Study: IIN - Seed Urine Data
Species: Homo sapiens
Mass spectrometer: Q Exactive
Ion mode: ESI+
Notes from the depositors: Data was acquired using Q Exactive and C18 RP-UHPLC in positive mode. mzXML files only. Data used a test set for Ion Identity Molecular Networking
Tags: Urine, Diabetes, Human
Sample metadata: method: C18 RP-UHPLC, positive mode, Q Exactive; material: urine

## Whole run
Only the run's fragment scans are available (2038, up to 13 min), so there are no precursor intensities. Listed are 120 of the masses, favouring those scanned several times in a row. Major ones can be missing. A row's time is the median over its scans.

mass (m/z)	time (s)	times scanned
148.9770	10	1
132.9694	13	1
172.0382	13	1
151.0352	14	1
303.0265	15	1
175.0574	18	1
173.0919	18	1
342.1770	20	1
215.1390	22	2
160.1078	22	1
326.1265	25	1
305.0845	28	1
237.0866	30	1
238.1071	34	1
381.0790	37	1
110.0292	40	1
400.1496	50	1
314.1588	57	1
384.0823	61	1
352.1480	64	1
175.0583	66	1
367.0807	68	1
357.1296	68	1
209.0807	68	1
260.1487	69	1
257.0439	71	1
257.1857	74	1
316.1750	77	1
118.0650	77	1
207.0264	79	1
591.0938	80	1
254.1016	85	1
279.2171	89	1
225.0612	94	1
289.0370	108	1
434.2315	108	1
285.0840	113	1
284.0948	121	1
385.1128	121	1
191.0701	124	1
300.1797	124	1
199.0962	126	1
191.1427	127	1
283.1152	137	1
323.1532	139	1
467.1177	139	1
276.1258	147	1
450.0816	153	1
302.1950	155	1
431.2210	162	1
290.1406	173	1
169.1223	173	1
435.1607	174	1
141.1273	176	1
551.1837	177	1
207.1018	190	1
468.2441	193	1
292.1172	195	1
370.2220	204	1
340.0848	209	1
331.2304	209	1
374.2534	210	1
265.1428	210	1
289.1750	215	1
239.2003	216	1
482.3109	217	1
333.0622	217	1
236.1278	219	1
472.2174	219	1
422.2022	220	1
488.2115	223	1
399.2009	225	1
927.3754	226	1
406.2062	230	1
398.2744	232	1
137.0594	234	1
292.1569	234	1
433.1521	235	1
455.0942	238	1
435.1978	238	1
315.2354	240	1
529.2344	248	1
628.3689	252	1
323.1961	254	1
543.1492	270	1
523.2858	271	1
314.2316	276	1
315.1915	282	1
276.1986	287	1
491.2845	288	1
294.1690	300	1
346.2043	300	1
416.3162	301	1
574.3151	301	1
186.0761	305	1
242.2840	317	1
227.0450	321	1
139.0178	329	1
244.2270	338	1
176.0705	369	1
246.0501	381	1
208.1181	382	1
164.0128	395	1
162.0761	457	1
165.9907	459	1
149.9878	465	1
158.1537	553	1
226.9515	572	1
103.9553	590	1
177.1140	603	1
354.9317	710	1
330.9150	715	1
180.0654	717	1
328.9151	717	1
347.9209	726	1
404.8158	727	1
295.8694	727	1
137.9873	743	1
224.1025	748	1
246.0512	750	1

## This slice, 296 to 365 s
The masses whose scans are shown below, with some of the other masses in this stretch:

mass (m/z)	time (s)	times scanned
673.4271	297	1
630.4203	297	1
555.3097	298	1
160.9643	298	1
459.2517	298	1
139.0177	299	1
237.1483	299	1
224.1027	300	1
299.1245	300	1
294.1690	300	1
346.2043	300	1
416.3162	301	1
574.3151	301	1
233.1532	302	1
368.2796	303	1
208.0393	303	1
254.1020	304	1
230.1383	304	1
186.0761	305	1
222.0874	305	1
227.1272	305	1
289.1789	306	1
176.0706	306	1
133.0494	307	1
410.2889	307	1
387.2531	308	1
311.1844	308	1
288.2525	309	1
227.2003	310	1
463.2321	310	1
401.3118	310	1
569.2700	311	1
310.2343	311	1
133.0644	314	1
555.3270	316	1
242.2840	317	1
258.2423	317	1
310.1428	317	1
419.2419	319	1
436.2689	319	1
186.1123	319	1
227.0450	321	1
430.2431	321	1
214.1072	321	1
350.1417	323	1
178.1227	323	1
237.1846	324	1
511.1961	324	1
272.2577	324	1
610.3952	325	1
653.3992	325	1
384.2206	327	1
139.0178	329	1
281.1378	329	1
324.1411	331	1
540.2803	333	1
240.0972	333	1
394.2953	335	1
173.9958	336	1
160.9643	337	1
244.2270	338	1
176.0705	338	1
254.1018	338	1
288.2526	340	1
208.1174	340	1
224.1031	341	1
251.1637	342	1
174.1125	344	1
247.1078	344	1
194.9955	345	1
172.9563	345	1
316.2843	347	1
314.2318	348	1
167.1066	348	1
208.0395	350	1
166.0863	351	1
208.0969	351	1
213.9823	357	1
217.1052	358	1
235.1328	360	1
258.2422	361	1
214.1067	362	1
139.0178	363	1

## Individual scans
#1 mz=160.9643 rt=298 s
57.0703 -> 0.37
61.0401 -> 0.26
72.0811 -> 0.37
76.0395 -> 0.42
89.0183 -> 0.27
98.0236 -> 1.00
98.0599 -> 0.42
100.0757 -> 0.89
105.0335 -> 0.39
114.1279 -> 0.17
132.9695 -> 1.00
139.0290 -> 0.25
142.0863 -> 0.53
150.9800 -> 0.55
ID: Losses from the precursor: CO to 132.9695.

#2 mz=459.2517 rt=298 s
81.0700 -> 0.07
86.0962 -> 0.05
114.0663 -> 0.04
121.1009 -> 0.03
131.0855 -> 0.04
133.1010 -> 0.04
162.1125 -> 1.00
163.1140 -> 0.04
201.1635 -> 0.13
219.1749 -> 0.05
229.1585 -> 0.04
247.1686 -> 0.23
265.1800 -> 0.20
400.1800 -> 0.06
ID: Small ions: 162.1125 C7H16NO3+, 86.0962 C5H12N+, 81.0700 C6H9+. Formula candidates: C22H39N2O6S+ 0.24.

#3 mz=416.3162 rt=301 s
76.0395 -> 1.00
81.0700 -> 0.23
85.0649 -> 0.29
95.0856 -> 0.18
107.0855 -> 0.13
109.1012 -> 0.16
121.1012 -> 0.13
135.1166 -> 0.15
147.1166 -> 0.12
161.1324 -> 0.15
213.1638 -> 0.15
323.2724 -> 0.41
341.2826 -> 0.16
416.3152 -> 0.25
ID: Ion formula C26H42NO3+; adduct and structure open. Confidence 1.00. Likely class: Steroids and steroid derivatives.
Annotated peaks:
  m/z 76.0395 C2H6NO2+
  m/z 81.0700 C6H9+
  m/z 85.0649 C5H9O+
  m/z 95.0856 C7H11+
  m/z 107.0855 C8H11+
  m/z 109.1012 C8H13+
  m/z 121.1012 C9H13+
  m/z 135.1166 C10H15+
  m/z 147.1166 C11H15+
  m/z 161.1324 C12H17+
  m/z 213.1638 C16H21+
  m/z 323.2724 C24H35+ (loss of C2H7NO3)
  m/z 341.2826 C24H37O+ (loss of C2H5NO2)
  m/z 416.3152 C26H42NO3+ precursor

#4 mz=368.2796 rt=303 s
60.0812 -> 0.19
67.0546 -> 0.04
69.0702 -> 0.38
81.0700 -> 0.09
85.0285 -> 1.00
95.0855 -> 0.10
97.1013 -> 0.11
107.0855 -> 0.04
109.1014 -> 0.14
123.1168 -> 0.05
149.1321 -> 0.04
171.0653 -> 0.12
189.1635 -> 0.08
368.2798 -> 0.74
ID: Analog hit: CAR 18:2 | [M+H]+ | delta -56.0626 | -C4H8. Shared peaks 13, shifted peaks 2. Formula C21H37NO4, [M+H]+. Likely change: C4H8 fewer (shorter chain). The formula is firmer than the structure.
Annotated peaks:
  m/z 60.0812 C3H10N+
  m/z 67.0546 C5H7+
  m/z 69.0702 C5H9+
  m/z 81.0700 C6H9+
  m/z 85.0285 C4H5O2+
  m/z 95.0855 C7H11+
  m/z 97.1013 C7H13+
  m/z 109.1014 C8H13+
  m/z 123.1168 C9H15+
  m/z 189.1635 C14H21+ (loss of C7H17NO4)
  m/z 368.2798 C21H38NO4+ precursor

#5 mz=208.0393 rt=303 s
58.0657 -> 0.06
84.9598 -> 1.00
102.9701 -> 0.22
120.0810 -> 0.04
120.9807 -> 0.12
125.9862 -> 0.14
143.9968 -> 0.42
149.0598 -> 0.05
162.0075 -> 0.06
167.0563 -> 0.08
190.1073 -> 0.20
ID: Likely calcium adduct ion: CaC7H10N3O2+. Confidence 0.80.

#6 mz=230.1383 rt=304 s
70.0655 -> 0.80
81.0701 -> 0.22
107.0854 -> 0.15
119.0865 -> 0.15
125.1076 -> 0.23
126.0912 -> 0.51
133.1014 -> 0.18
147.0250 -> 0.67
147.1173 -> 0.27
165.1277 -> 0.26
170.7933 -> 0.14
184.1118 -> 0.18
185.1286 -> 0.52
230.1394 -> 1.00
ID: Likely formula C11H19NO4 ([M+H]+, ion C11H20NO4+). A better scan would help confirm this. Confidence 0.79.
Ranked candidates for C11H19NO4 [M+H]+:
  0.13 Boc-isonipecotic acid, CC(C)(C)OC(=O)N1CCC(C(=O)O)CC1
  0.87 not listed
Annotated peaks:
  m/z 70.0655 C4H8N+ (loss of C7H12O4)
  m/z 81.0701 C6H9+ (loss of C5H11NO4)
  m/z 107.0854 C8H11+ (loss of C3H9NO4)
  m/z 119.0865 C9H11+
  m/z 126.0912 C7H12NO+ (loss of C4H8O3)
  m/z 133.1014 C10H13+
  m/z 230.1394 C11H20NO4+ precursor

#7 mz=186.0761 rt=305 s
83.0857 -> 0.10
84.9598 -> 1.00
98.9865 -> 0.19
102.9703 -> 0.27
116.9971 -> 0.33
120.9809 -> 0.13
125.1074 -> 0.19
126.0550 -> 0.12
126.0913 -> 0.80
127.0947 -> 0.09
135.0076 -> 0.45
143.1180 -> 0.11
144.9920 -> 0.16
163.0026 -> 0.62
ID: Ion formula C8H12NO4+; adduct and structure open. This ion alone may not settle the call. Much of the strong signal is not assigned to this ion.

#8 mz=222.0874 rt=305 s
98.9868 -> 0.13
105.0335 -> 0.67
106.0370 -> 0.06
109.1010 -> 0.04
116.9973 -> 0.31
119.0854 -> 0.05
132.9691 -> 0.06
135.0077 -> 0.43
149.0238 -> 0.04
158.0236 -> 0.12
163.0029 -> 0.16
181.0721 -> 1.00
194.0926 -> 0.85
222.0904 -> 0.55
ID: Losses from the precursor: CO to 194.0926. Small ions: 119.0854 C9H11+.

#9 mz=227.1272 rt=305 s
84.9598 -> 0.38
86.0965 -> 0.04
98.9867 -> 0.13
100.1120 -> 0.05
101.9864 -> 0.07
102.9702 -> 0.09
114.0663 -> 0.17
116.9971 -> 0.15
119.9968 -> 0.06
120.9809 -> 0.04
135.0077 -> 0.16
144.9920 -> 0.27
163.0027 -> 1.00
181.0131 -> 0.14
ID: Best ion formula, uncertain: C12H19O4+. The call may need more than this one scan. Much of the strong signal is not assigned to this ion.

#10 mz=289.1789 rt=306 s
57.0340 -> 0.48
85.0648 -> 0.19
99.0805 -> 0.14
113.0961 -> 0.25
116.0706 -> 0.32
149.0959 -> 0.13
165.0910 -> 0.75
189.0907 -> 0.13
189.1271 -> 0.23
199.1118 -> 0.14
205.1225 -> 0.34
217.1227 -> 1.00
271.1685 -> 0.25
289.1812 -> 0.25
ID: Best ion formula, uncertain: C18H25O3+. Confidence 0.83.
Annotated peaks:
  m/z 57.0340 C3H5O+
  m/z 85.0648 C5H9O+
  m/z 99.0805 C6H11O+ (loss of C12H14O2)
  m/z 113.0961 C7H13O+ (loss of C11H12O2)
  m/z 149.0959 C10H13O+ (loss of C8H12O2)
  m/z 165.0910 C10H13O2+ (loss of C8H12O)
  m/z 189.0907 C12H13O2+ (loss of C6H12O)
  m/z 189.1271 C13H17O+ (loss of C5H8O2)
  m/z 199.1118 C14H15O+ (loss of C4H10O2)
  m/z 205.1225 C13H17O2+ (loss of C5H8O)
  m/z 217.1227 C14H17O2+ (loss of C4H8O)
  m/z 271.1685 C18H23O2+ (loss of H2O)
  m/z 289.1812 C18H25O3+ precursor

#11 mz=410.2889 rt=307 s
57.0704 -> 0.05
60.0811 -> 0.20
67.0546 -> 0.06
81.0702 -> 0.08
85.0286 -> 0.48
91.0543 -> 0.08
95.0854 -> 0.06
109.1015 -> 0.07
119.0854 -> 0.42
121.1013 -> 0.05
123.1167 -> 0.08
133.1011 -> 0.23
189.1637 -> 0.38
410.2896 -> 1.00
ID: acylcarnitine; CAR 16:3;O; C23H39NO5; [M+H]+.
Annotated peaks:
  m/z 57.0704 C4H9+
  m/z 60.0811 C3H10N+
  m/z 67.0546 C5H7+
  m/z 81.0702 C6H9+
  m/z 85.0286 C4H5O2+
  m/z 91.0543 C7H7+
  m/z 95.0854 C7H11+
  m/z 109.1015 C8H13+
  m/z 119.0854 C9H11+
  m/z 121.1013 C9H13+
  m/z 123.1167 C9H15+
  m/z 133.1011 C10H13+
  m/z 189.1637 C14H21+
  m/z 410.2896 C23H40NO5+ precursor

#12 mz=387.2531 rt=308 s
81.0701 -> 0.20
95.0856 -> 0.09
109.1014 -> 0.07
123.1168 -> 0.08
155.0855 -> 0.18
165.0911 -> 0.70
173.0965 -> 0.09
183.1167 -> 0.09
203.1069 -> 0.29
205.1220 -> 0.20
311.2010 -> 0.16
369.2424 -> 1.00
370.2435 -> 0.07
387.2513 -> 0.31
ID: Ion formula C24H35O4+; adduct and structure open. Confidence 0.99.
Annotated peaks:
  m/z 81.0701 C6H9+
  m/z 95.0856 C7H11+
  m/z 109.1014 C8H13+
  m/z 123.1168 C9H15+
  m/z 155.0855 C12H11+
  m/z 165.0911 C10H13O2+
  m/z 173.0965 C12H13O+
  m/z 183.1167 C14H15+
  m/z 203.1069 C13H15O2+ (loss of C11H20O2)
  m/z 205.1220 C13H17O2+ (loss of C11H18O2)
  m/z 311.2010 C21H27O2+ (loss of C3H8O2)
  m/z 369.2424 C24H33O3+ (loss of H2O)
  m/z 387.2513 C24H35O4+ precursor

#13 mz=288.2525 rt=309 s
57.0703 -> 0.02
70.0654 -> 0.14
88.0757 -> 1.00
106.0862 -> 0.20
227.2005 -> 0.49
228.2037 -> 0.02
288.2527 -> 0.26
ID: Lauryl diethanolamide, C16H33NO3, [M+H]+, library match (level 2). SMILES CCCCCCCCCCCC(=O)N(CCO)CCO Chain, branch and double-bond positions are not determined. Class: Lipids and lipid-like molecules / Fatty Acyls.
Annotated peaks:
  m/z 70.0654 C4H8N+
  m/z 88.0757 C4H10NO+
  m/z 106.0862 C4H12NO2+ (loss of C12H22O)
  m/z 227.2005 C14H27O2+ (loss of C2H7NO)
  m/z 288.2527 C16H34NO3+ precursor

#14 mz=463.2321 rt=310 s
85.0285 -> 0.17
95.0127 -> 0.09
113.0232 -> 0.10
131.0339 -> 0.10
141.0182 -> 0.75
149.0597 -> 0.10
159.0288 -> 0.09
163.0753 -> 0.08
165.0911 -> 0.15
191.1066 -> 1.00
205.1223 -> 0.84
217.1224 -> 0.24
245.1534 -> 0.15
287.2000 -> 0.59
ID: Ion formula C25H35O8+; adduct and structure open. Confidence 0.98.
Annotated peaks:
  m/z 85.0285 C4H5O2+
  m/z 95.0127 C5H3O2+
  m/z 113.0232 C5H5O3+
  m/z 131.0339 C5H7O4+
  m/z 141.0182 C6H5O4+
  m/z 149.0597 C9H9O2+
  m/z 159.0288 C6H7O5+
  m/z 163.0753 C10H11O2+
  m/z 165.0911 C10H13O2+
  m/z 191.1066 C12H15O2+
  m/z 205.1223 C13H17O2+
  m/z 217.1224 C14H17O2+
  m/z 245.1534 C16H21O2+
  m/z 287.2000 C19H27O2+ (loss of C6H8O6)

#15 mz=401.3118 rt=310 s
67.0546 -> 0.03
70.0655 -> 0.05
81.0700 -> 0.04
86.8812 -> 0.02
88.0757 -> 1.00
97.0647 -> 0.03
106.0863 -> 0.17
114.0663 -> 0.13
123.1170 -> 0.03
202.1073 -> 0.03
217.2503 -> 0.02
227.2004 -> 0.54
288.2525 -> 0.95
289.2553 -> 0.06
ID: Formula candidates: C20H41N4O4+ 0.71. The first would be C20H40N4O4 as [M+H]+. Assuming C20H41N4O4+: assigned product ions: 288.2525 C16H34NO3+, 227.2004 C14H27O2+, 114.0663 C4H8N3O+, 106.0863 C4H12NO2+, 88.0757 C4H10NO+, 70.0655 C4H8N+.

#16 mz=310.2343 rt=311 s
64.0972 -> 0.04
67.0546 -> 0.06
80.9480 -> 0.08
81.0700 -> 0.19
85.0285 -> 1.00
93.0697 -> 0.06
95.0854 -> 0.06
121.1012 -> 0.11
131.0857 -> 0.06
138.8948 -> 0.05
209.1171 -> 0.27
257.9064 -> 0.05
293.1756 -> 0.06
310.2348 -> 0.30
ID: Elutes with scan 13, and the two masses fit one molecule, C16H33NO3, as [M+H]+ there and [M+Na]+ here. [M+Na]+ of C16H33NO3; a weak lead is Lauryl diethanolamide, CCCCCCCCCCCC(=O)N(CCO)CCO or something close to it. Confidence 0.56. Likely class: Fatty Acyls. This ion alone may not settle the call.
Annotated peaks:
  m/z 67.0546 C5H7+
  m/z 81.0700 C6H9+
  m/z 85.0285 C4H5O2+
  m/z 93.0697 C7H9+
  m/z 95.0854 C7H11+
  m/z 121.1012 C9H13+
  m/z 131.0857 C10H11+
  m/z 310.2348 C16H33NNaO3+ precursor

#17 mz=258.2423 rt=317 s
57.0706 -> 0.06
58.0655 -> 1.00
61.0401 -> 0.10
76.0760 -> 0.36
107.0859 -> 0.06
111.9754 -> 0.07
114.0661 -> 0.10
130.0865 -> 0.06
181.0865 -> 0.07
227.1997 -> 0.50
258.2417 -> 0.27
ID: Likely formula C15H31NO2 ([M+H]+, ion C15H32NO2+). Confidence 0.98. Likely class: Fatty Acyls.
Annotated peaks:
  m/z 57.0706 C4H9+
  m/z 58.0655 C3H8N+
  m/z 76.0760 C3H10NO+ (loss of C12H22O)
  m/z 107.0859 C8H11+
  m/z 130.0865 C6H12NO2+ (loss of C9H20)
  m/z 227.1997 C14H27O2+ (loss of CH5N)
  m/z 258.2417 C15H32NO2+ precursor

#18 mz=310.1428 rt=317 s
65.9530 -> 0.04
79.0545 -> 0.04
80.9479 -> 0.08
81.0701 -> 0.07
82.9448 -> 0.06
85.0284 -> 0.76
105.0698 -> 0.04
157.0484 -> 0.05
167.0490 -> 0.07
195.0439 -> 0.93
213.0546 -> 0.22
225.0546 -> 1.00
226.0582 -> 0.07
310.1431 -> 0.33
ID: Ion formula C19H20NO3+; adduct and structure open. Confidence 1.00.
Annotated peaks:
  m/z 81.0701 C6H9+
  m/z 85.0284 C4H5O2+
  m/z 105.0698 C8H9+
  m/z 167.0490 C12H7O+ (loss of C7H13NO2)
  m/z 195.0439 C13H7O2+ (loss of C6H13NO)
  m/z 213.0546 C13H9O3+ (loss of C6H11N)
  m/z 225.0546 C14H9O3+ (loss of C5H11N)
  m/z 310.1431 C19H20NO3+ precursor

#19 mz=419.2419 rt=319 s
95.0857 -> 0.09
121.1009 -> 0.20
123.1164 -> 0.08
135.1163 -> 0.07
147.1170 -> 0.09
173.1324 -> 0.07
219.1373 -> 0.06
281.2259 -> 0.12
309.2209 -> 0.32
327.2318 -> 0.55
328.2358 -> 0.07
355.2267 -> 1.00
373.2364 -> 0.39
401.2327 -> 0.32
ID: Ion formula C24H35O6+; adduct and structure open. Confidence 0.99.
Annotated peaks:
  m/z 95.0857 C7H11+
  m/z 121.1009 C9H13+
  m/z 123.1164 C9H15+
  m/z 135.1163 C10H15+
  m/z 147.1170 C11H15+
  m/z 173.1324 C13H17+
  m/z 219.1373 C14H19O2+
  m/z 281.2259 C21H29+ (loss of C3H6O6)
  m/z 309.2209 C22H29O+ (loss of C2H6O5)
  m/z 327.2318 C22H31O2+ (loss of C2H4O4)
  m/z 355.2267 C23H31O3+ (loss of CH2O2 + H2O)
  m/z 373.2364 C23H33O4+ (loss of CH2O2)
  m/z 401.2327 C24H33O5+ (loss of H2O)

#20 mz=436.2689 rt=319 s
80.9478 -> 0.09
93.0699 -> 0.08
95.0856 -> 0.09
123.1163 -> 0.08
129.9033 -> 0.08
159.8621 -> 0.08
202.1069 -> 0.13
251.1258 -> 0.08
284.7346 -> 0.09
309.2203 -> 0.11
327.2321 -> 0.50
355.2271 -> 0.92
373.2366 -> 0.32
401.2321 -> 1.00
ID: Likely formula C24H34O6 ([M+NH4]+, ion C24H38NO6+). Confidence 0.93.
Ranked candidates for C24H34O6 [M+NH4]+:
  0.36 CC(C)C1=CC23CCC4C(C)(C(=O)O)CCCC4(C)C2CC1C(C(=O)O)C3C(=O)O
  0.06 CC(C)C1=CC23CCC4C(C)(C(=O)O)CCCC4(C)C2CC1C(OC=O)C3C(=O)O
  0.04 CC(C)C12C=C3C(CC4C(C)(C(=O)O)CCCC4(C)C3CC1)C(C(=O)O)C2C(=O)O
  0.54 not listed
Annotated peaks:
  m/z 93.0699 C7H9+
  m/z 95.0856 C7H11+
  m/z 123.1163 C9H15+
  m/z 202.1069 C9H16NO4+
  m/z 309.2203 C22H29O+
  m/z 327.2321 C22H31O2+ (loss of C2H7NO4)
  m/z 355.2271 C23H31O3+
  m/z 373.2366 C23H33O4+ (loss of CH5NO2)
  m/z 401.2321 C24H33O5+ (loss of H2O + NH3)

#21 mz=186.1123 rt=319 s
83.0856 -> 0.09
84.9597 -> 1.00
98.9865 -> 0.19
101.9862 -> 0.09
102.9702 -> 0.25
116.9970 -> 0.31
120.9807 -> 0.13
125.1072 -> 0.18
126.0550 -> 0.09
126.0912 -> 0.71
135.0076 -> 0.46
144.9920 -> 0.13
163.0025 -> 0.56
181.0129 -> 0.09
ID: Best ion formula, uncertain: C9H16NO3+. The call may need more than this one scan. Much of the strong signal is not assigned to this ion.

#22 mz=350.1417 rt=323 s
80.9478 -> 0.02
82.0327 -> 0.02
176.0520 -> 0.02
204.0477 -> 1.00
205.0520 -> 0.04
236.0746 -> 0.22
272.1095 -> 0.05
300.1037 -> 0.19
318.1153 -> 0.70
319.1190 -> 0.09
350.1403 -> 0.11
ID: Losses from the precursor: CH4O to 318.1153. Formula candidates: C18H24NO4S+ 0.61; C12H25NNaO9+ 0.38. The first would be C18H23NO4S as [M+H]+. Assuming C18H24NO4S+: fragments: 318.1153 C17H20NO3S+, 272.1095 C16H18NOS+, 236.0746 C12H14NO2S+, 204.0477 C11H10NOS+.

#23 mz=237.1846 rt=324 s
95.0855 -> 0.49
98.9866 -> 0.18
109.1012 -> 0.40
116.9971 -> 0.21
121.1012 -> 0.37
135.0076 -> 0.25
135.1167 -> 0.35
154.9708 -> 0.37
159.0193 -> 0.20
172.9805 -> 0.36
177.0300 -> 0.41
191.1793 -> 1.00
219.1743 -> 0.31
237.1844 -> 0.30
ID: Likely formula C15H24O2 ([M+H]+, ion C15H25O2+). Confidence 0.96.
Ranked candidates for C15H24O2 [M+H]+:
  0.26 farnesoic acid, CC(C)=CCCC(C)=CCCC(C)=CC(=O)O
  0.06 Sanghuanglin, C=C1CCCC(C)(C)C1CCC(C)=CC(=O)O
  0.04 3,5,6,10-tetramethylundeca-2,4,9-trienoic acid, CC(C)=CCCC(C)C(C)=CC(C)=CC(=O)O
  0.64 not listed
Annotated peaks:
  m/z 95.0855 C7H11+ (loss of C8H14O2)
  m/z 109.1012 C8H13+ (loss of C7H12O2)
  m/z 121.1012 C9H13+ (loss of C6H12O2)
  m/z 135.1167 C10H15+ (loss of C5H10O2)
  m/z 191.1793 C14H23+ (loss of CH2O2)
  m/z 219.1743 C15H23O+ (loss of H2O)
  m/z 237.1844 C15H25O2+ precursor

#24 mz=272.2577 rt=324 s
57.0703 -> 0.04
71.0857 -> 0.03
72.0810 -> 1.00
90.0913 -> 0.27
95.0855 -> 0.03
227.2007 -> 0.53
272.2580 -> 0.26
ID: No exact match. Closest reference: Lauryl diethanolamide, CCCCCCCCCCCC(=O)N(CCO)CCO ([M+H]+ 288.2533), shifted by -15.9949 (-O). 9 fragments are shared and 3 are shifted. Likely C16H33NO2, observed as [M+H]+. Likely change: one oxygen fewer (a deoxy form). The formula is firmer than the structure.
Annotated peaks:
  m/z 57.0703 C4H9+
  m/z 71.0857 C5H11+
  m/z 72.0810 C4H10N+
  m/z 90.0913 C4H12NO+ (loss of C12H22O)
  m/z 95.0855 C7H11+
  m/z 227.2007 C14H27O2+ (loss of C2H7N)
  m/z 272.2580 C16H34NO2+ precursor

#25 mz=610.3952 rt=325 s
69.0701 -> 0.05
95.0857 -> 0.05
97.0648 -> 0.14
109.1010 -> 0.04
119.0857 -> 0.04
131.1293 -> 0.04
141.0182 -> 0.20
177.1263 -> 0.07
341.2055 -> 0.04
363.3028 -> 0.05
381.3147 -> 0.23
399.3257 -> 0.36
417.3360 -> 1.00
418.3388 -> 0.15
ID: Likely formula C33H52O9 ([M+NH4]+, ion C33H56NO9+). Confidence 0.97. Likely class: Steroids and steroid derivatives.
Annotated peaks:
  m/z 69.0701 C5H9+
  m/z 95.0857 C7H11+
  m/z 97.0648 C6H9O+
  m/z 109.1010 C8H13+
  m/z 119.0857 C9H11+
  m/z 141.0182 C6H5O4+
  m/z 381.3147 C27H41O+
  m/z 399.3257 C27H43O2+
  m/z 417.3360 C27H45O3+ (loss of C6H11NO6)

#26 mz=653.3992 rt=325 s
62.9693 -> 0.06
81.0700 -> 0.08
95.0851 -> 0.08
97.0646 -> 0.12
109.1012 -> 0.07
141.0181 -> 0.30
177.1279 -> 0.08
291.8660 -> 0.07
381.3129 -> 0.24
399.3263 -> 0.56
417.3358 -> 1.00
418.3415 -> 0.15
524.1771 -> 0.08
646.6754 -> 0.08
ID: Small ions: 109.1012 C8H13+, 97.0646 C6H9O+, 95.0851 C7H11+, 81.0700 C6H9+. Formula candidates: C37H58NaO8+ 0.17.

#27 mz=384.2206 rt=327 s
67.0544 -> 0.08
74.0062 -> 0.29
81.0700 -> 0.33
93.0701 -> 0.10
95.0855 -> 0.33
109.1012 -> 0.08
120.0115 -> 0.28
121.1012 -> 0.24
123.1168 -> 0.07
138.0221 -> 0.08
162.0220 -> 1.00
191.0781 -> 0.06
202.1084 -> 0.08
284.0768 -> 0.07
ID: Likely formula C20H33NO4S ([M+H]+, ion C20H34NO4S+). Confidence 0.94.
Annotated peaks:
  m/z 67.0544 C5H7+
  m/z 74.0062 C2H4NS+
  m/z 81.0700 C6H9+
  m/z 93.0701 C7H9+
  m/z 95.0855 C7H11+
  m/z 109.1012 C8H13+
  m/z 120.0115 C3H6NO2S+
  m/z 121.1012 C9H13+
  m/z 123.1168 C9H15+
  m/z 138.0221 C3H8NO3S+
  m/z 162.0220 C5H8NO3S+

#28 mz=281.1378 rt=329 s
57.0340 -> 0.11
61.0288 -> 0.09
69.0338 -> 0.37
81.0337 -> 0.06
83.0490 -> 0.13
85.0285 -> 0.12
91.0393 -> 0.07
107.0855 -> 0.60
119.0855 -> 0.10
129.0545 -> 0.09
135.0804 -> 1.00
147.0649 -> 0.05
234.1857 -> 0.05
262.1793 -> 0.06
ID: Ion formula C15H21O5+; adduct and structure open. Confidence 1.00.
Ranked candidates for C15H22O6 [M+H-H2O]+:
  0.27 Cc1ccc(C2OC(CO)C(O)C(C(O)CO)O2)cc1C
  0.09 Cc1ccc(C2OCC(O)C(C(O)C(O)CO)O2)cc1C
  0.07 Cc1ccc(C2OCC(O)C(C(O)C(O)CO)O2)c(C)c1
  0.57 not listed
Annotated peaks:
  m/z 57.0340 C3H5O+
  m/z 61.0288 C2H5O2+
  m/z 69.0338 C4H5O+
  m/z 81.0337 C5H5O+
  m/z 83.0490 C5H7O+ (loss of C10H14O4)
  m/z 85.0285 C4H5O2+ (loss of C11H16O3)
  m/z 91.0393 C3H7O3+ (loss of C12H14O2)
  m/z 107.0855 C8H11+ (loss of C7H10O5)
  m/z 119.0855 C9H11+ (loss of C6H10O5)
  m/z 129.0545 C6H9O3+ (loss of C9H12O2)
  m/z 135.0804 C9H11O+ (loss of C6H10O4)
  m/z 147.0649 C6H11O4+ (loss of C9H10O)

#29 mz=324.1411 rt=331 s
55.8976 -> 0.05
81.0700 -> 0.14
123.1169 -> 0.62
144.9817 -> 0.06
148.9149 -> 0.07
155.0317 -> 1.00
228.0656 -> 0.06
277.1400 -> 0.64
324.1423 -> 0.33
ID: Likely formula C14H23NO6 ([M+Na]+, ion C14H23NNaO6+). Confidence 0.95.
Annotated peaks:
  m/z 81.0700 C6H9+
  m/z 123.1169 C9H15+
  m/z 155.0317 C5H8NaO4+ (loss of C9H15NO2)
  m/z 324.1423 C14H23NNaO6+ precursor

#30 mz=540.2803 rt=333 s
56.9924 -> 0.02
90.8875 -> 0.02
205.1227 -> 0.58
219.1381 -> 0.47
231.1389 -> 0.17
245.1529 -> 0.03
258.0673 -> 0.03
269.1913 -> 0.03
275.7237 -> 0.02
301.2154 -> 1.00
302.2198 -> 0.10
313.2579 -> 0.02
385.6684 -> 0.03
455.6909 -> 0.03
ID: Likely formula C27H38O10 ([M+NH4]+, ion C27H42NO10+). Confidence 0.98. Likely class: Prenol lipids.
Annotated peaks:
  m/z 205.1227 C13H17O2+
  m/z 219.1381 C14H19O2+
  m/z 231.1389 C15H19O2+
  m/z 301.2154 C20H29O2+

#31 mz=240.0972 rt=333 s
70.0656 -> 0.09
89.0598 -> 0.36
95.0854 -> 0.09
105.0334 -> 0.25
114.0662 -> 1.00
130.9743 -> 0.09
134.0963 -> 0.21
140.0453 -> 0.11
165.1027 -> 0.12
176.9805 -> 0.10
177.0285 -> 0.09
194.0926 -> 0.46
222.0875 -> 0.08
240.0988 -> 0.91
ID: Best ion formula, uncertain: C10H14N3O4+. Confidence 0.52.
Annotated peaks:
  m/z 70.0656 C4H8N+ (loss of C6H6N2O4)
  m/z 89.0598 C4H9O2+ (loss of C6H5N3O2)
  m/z 95.0854 C7H11+ (loss of C3H3N3O4)
  m/z 105.0334 C7H5O+ (loss of C3H9N3O3)
  m/z 114.0662 C4H8N3O+ (loss of C6H6O3)
  m/z 134.0963 C9H12N+ (loss of CH2N2O4)
  m/z 140.0453 C5H6N3O2+ (loss of C5H8O2)
  m/z 165.1027 C9H13N2O+ (loss of CHNO3)
  m/z 177.0285 C8H5N2O3+
  m/z 194.0926 C9H12N3O2+ (loss of CH2O2)
  m/z 222.0875 C10H12N3O3+ (loss of H2O)
  m/z 240.0988 C10H14N3O4+ precursor

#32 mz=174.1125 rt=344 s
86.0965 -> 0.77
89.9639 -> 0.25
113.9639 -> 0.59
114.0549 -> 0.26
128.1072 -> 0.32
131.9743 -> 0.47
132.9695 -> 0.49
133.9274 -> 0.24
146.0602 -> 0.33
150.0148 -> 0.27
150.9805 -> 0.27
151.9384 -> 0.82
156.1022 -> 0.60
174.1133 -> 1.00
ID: Likely formula C8H15NO3 ([M+H]+, ion C8H16NO3+). Much of the strong signal is not assigned to this ion.

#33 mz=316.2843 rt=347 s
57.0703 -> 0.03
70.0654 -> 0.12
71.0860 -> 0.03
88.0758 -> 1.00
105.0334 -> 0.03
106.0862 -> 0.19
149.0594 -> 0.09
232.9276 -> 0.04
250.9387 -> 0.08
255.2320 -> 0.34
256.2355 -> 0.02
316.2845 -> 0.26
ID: [M+H]+ of C18H37NO3; a weak lead is N,N-bis(2-hydroxyethyl)tetradecanamide, CCCCCCCCCCCCCC(=O)N(CCO)CCO or something close to it. Confidence 0.56. Likely class: Fatty Acyls.
Annotated peaks:
  m/z 70.0654 C4H8N+
  m/z 88.0758 C4H10NO+
  m/z 106.0862 C4H12NO2+
  m/z 255.2320 C16H31O2+ (loss of C2H7NO)
  m/z 316.2845 C18H38NO3+ precursor

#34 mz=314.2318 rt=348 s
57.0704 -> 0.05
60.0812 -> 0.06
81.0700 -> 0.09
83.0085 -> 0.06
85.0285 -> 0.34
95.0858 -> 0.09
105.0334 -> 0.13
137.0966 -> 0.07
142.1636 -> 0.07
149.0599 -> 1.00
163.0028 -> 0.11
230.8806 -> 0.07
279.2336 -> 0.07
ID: Best ion formula, uncertain: C17H32NO4+. The call may need more than this one scan. Confidence 0.72.
Annotated peaks:
  m/z 57.0704 C4H9+
  m/z 60.0812 C3H10N+
  m/z 81.0700 C6H9+
  m/z 85.0285 C4H5O2+
  m/z 95.0858 C7H11+
  m/z 105.0334 C7H5O+
  m/z 137.0966 C9H13O+ (loss of C8H19NO3)
  m/z 149.0599 C9H9O2+

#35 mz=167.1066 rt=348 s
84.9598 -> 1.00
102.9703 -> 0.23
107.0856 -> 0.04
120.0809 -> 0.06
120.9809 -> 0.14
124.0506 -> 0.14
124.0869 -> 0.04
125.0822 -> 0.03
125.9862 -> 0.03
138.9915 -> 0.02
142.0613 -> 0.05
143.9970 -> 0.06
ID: Best ion formula, uncertain: C10H15O2+. The call may need more than this one scan. Much of the strong signal is not assigned to this ion.

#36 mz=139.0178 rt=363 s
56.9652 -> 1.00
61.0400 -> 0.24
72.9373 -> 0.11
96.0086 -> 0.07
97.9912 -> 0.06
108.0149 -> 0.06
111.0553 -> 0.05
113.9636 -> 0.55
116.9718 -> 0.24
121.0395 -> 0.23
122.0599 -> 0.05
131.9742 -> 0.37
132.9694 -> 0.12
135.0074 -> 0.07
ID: Reads as inorganic or metal-containing ion. A better scan would help confirm this. Confidence 0.78.

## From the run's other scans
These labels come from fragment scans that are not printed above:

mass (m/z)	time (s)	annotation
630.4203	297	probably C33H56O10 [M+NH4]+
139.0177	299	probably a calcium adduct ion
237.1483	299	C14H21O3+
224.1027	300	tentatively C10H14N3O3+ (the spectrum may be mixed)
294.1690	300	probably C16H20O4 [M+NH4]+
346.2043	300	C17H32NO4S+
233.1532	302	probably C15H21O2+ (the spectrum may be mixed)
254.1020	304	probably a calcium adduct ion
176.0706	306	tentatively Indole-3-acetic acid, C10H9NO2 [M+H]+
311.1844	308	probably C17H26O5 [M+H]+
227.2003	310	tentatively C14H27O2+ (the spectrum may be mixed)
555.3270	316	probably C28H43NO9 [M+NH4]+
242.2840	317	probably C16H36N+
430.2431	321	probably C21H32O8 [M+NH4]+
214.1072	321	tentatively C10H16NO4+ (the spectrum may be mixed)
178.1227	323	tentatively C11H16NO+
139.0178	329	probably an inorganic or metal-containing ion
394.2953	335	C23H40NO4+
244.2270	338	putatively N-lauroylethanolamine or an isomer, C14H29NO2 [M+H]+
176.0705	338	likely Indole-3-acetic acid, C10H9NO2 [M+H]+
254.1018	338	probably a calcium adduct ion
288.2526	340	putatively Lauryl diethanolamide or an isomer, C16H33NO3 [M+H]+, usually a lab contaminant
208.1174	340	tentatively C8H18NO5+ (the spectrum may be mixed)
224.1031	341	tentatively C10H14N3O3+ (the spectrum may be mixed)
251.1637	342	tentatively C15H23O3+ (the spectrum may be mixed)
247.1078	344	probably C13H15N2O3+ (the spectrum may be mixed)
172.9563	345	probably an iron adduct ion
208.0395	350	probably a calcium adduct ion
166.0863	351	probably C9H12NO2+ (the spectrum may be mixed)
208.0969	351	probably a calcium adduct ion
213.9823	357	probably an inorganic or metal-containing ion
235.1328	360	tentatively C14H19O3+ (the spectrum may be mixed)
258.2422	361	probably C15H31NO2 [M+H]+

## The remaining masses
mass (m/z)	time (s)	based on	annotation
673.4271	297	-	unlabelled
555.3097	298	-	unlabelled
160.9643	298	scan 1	unlabelled
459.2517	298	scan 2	unlabelled
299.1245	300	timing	probably [M+Na]+ of the molecule that gives 294.1690 (C16H20O4)
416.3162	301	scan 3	C26H42NO3+
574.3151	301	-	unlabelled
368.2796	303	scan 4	probably C21H37NO4 [M+H]+
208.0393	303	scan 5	probably a calcium adduct ion
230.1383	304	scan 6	probably C11H19NO4 [M+H]+
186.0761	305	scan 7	probably C8H12NO4+ (the spectrum may be mixed)
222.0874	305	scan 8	unlabelled
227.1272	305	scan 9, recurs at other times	tentatively C12H19O4+ (the spectrum may be mixed) (perhaps background, or a peak's tail)
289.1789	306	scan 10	tentatively C18H25O3+
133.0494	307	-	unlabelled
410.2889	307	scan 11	CAR 16:3;O, C23H39NO5 [M+H]+
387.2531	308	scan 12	C24H35O4+
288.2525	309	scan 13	putatively Lauryl diethanolamide or an isomer, C16H33NO3 [M+H]+, usually a lab contaminant
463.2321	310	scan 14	C25H35O8+
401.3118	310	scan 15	unlabelled
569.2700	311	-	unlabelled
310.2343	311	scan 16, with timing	probably [M+Na]+ of the molecule that gives 288.2525 (putatively Lauryl diethanolamide or an isomer), usually a lab contaminant
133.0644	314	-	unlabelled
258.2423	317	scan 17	probably C15H31NO2 [M+H]+
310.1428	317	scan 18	C19H20NO3+
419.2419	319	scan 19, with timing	probably [M+H]+ of the molecule that gives 436.2689 (C24H34O6)
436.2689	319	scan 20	probably C24H34O6 [M+NH4]+
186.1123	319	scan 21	tentatively C9H16NO3+ (the spectrum may be mixed)
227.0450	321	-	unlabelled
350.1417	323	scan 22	unlabelled
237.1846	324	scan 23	probably C15H24O2 [M+H]+
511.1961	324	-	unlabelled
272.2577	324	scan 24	probably C16H33NO2 [M+H]+
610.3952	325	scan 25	probably C33H52O9 [M+NH4]+
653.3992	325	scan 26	unlabelled
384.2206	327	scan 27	probably C20H33NO4S [M+H]+
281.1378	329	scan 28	C15H21O5+
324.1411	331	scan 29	probably C14H23NO6 [M+Na]+
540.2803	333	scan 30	probably C27H38O10 [M+NH4]+
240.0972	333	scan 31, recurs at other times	tentatively C10H14N3O4+ (perhaps background, or a peak's tail)
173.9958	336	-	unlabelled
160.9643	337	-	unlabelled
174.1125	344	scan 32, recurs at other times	probably C8H15NO3 [M+H]+ (the spectrum may be mixed) (perhaps background, or a peak's tail)
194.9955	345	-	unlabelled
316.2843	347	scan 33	tentatively N,N-bis(2-hydroxyethyl)tetradecanamide or an isomer, C18H37NO3 [M+H]+, usually a lab contaminant
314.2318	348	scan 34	tentatively C17H32NO4+
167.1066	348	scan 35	tentatively C10H15O2+ (the spectrum may be mixed)
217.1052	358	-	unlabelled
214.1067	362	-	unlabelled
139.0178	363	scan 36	probably an inorganic or metal-containing ion

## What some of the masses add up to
- At 300 s, 2 masses probably come from one molecule, C16H20O4: 294.1690 [M+NH4]+ and 299.1245 [M+Na]+.
- At 309 s, 2 masses probably come from one molecule, putatively Lauryl diethanolamide or an isomer (C16H33NO3), usually a lab contaminant: 288.2525 [M+H]+ and 310.2343 [M+Na]+.
- At 319 s, 2 masses probably come from one molecule, C24H34O6: 436.2689 [M+NH4]+ and 419.2419 [M+H]+.